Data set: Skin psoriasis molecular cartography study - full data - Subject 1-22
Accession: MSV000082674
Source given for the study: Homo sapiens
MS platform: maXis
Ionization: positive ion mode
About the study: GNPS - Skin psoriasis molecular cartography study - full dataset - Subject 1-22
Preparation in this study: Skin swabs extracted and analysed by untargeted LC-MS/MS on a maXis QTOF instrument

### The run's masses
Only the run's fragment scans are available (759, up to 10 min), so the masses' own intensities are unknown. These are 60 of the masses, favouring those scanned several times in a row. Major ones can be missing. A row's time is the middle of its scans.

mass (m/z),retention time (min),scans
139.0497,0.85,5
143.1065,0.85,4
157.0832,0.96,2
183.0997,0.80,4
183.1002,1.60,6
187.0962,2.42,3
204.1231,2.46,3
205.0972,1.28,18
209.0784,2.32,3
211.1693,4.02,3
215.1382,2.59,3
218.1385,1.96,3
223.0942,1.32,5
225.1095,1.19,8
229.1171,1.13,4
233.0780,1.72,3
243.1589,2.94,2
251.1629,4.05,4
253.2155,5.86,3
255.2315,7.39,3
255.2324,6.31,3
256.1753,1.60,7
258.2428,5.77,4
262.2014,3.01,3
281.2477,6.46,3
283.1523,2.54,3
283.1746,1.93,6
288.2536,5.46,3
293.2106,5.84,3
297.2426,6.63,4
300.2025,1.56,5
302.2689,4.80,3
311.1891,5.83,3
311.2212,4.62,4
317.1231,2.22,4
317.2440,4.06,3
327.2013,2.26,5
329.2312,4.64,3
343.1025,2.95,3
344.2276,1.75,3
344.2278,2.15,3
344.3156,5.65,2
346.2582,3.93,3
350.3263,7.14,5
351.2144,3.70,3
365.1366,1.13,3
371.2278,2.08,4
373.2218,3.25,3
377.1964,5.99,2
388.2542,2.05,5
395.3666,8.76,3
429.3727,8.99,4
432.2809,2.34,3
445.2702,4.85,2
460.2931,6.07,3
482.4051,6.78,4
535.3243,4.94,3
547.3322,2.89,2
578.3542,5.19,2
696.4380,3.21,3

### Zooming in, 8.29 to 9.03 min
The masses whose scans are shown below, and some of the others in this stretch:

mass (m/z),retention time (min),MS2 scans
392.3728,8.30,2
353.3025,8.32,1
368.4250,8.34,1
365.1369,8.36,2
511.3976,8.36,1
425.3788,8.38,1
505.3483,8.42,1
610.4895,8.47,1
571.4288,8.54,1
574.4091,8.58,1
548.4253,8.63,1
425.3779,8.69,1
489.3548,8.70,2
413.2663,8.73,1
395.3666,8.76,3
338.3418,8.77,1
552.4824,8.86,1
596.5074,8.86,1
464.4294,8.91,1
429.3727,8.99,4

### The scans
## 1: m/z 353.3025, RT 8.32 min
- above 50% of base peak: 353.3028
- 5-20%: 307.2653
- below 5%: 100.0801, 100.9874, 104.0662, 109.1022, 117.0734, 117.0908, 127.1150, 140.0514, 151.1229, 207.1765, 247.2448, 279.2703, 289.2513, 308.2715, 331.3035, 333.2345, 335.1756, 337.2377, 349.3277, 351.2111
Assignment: By mass alone: 151.1229 C9H15N2+.

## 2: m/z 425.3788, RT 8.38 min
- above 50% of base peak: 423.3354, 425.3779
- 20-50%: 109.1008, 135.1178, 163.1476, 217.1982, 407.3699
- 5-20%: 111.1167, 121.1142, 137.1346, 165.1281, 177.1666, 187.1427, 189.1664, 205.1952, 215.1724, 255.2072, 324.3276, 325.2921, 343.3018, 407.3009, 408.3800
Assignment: Tentative composition C30H49O+. A better scan would help confirm this.

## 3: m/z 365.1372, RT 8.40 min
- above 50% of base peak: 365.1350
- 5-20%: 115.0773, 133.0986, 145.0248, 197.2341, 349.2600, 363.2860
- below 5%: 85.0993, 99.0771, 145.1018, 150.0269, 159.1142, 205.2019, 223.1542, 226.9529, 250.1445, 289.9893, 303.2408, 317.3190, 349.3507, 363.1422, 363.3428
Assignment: By mass alone: 145.1018 C11H13+.

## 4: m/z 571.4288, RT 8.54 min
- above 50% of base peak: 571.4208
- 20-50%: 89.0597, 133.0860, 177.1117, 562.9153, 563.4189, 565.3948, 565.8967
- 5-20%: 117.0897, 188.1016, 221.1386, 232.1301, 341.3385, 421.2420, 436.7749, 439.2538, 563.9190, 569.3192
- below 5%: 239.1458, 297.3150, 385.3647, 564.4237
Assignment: By mass alone: 89.0597 C4H9O2+.

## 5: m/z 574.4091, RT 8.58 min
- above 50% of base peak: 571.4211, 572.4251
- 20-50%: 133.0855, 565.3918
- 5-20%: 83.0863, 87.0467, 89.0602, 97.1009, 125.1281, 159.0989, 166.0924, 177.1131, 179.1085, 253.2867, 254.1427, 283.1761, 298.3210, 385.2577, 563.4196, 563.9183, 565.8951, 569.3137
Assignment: By mass alone: 97.1009 C7H13+, 89.0602 C4H9O2+, 83.0863 C6H11+.

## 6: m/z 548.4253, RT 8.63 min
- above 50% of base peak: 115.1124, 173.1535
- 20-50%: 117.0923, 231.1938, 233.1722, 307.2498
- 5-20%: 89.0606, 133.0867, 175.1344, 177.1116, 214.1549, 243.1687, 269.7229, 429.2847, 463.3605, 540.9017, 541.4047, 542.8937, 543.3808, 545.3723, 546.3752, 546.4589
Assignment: By mass alone: 115.1124 C7H15O+, 89.0606 C4H9O2+.

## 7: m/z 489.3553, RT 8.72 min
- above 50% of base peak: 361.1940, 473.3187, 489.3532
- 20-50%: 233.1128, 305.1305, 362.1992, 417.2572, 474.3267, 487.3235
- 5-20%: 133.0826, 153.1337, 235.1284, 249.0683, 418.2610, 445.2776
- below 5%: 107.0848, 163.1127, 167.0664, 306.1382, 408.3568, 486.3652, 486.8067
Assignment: Tentative composition C28H50NaO5+.

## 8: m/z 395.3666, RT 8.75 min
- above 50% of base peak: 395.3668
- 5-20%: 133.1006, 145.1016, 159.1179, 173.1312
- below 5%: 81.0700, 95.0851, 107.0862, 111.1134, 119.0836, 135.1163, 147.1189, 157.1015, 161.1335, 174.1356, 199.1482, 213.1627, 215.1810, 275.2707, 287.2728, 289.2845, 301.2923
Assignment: Tentative composition C29H47+. Confidence 0.88. Likely class: Steroids and steroid derivatives.
Peak formulas, by exact mass: m/z 81.0700 C6H9+; m/z 95.0851 C7H11+; m/z 107.0862 C8H11+; m/z 133.1006 C10H13+; m/z 135.1163 C10H15+; m/z 145.1016 C11H13+; m/z 157.1015 C12H13+; m/z 173.1312 C13H17+; m/z 199.1482 C15H19+; m/z 213.1627 C16H21+; m/z 275.2707 C20H35+; m/z 287.2728 C21H35+; m/z 395.3668 C29H47+ (precursor)
Structure candidates, most likely first: Ikshusterol, CCC(CCC(C)C1CCC2C3C(O)C=C4CC(O)CCC4(C)C3CCC12C)C(C)C as [M+H-2H2O]+: 0.19; Stigmast-4-ene-3,6-diol, CCC(CCC(C)C1CCC2C3CC(O)C4=CC(O)CCC4(C)C3CCC12C)C(C)C as [M+H-2H2O]+: 0.04; CCC(CCC(C)C1CCC2C3C=CC4=CC=CCC4(C)C3CCC12C)C(C)C as [M+H]+: 0.04; none of these: 0.73

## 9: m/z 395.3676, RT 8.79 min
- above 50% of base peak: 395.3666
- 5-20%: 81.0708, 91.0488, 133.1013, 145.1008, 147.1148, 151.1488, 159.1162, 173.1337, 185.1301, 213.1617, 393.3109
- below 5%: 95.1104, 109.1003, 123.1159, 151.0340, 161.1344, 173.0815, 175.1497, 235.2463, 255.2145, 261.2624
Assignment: Tentative composition C29H47+.

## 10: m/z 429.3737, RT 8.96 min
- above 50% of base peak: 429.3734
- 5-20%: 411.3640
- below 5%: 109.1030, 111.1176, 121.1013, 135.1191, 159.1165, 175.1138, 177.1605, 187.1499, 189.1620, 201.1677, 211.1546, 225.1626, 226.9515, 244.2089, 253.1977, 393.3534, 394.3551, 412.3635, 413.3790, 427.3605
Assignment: Tentative composition C29H49O2+.

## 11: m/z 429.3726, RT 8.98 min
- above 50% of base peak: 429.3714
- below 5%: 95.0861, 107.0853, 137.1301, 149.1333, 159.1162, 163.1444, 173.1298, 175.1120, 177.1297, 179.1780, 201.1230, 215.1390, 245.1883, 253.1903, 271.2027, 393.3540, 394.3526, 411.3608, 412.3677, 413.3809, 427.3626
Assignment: Composition C29H49O2+; not identified further.

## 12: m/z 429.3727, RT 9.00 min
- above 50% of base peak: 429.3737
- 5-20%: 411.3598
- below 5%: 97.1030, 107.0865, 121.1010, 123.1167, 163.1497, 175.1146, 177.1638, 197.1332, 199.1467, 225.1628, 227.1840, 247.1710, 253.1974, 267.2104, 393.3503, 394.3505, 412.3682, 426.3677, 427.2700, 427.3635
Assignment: Composition C29H49O2+; not identified further.

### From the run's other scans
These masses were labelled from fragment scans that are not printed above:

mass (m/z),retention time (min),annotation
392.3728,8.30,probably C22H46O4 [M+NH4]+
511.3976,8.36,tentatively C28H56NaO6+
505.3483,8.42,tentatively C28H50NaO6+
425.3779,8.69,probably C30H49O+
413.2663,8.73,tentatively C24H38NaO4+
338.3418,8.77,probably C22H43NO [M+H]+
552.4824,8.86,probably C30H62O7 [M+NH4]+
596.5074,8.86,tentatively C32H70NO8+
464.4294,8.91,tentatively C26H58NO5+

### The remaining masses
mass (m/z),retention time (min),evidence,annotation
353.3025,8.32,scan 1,unlabelled
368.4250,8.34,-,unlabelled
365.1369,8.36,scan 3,unlabelled
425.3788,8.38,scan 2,tentatively C30H49O+
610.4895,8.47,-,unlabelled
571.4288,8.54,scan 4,unlabelled
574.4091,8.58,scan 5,unlabelled
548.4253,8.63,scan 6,unlabelled
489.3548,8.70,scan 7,tentatively C28H50NaO5+
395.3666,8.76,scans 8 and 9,tentatively C29H47+
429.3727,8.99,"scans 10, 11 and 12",tentatively C29H49O2+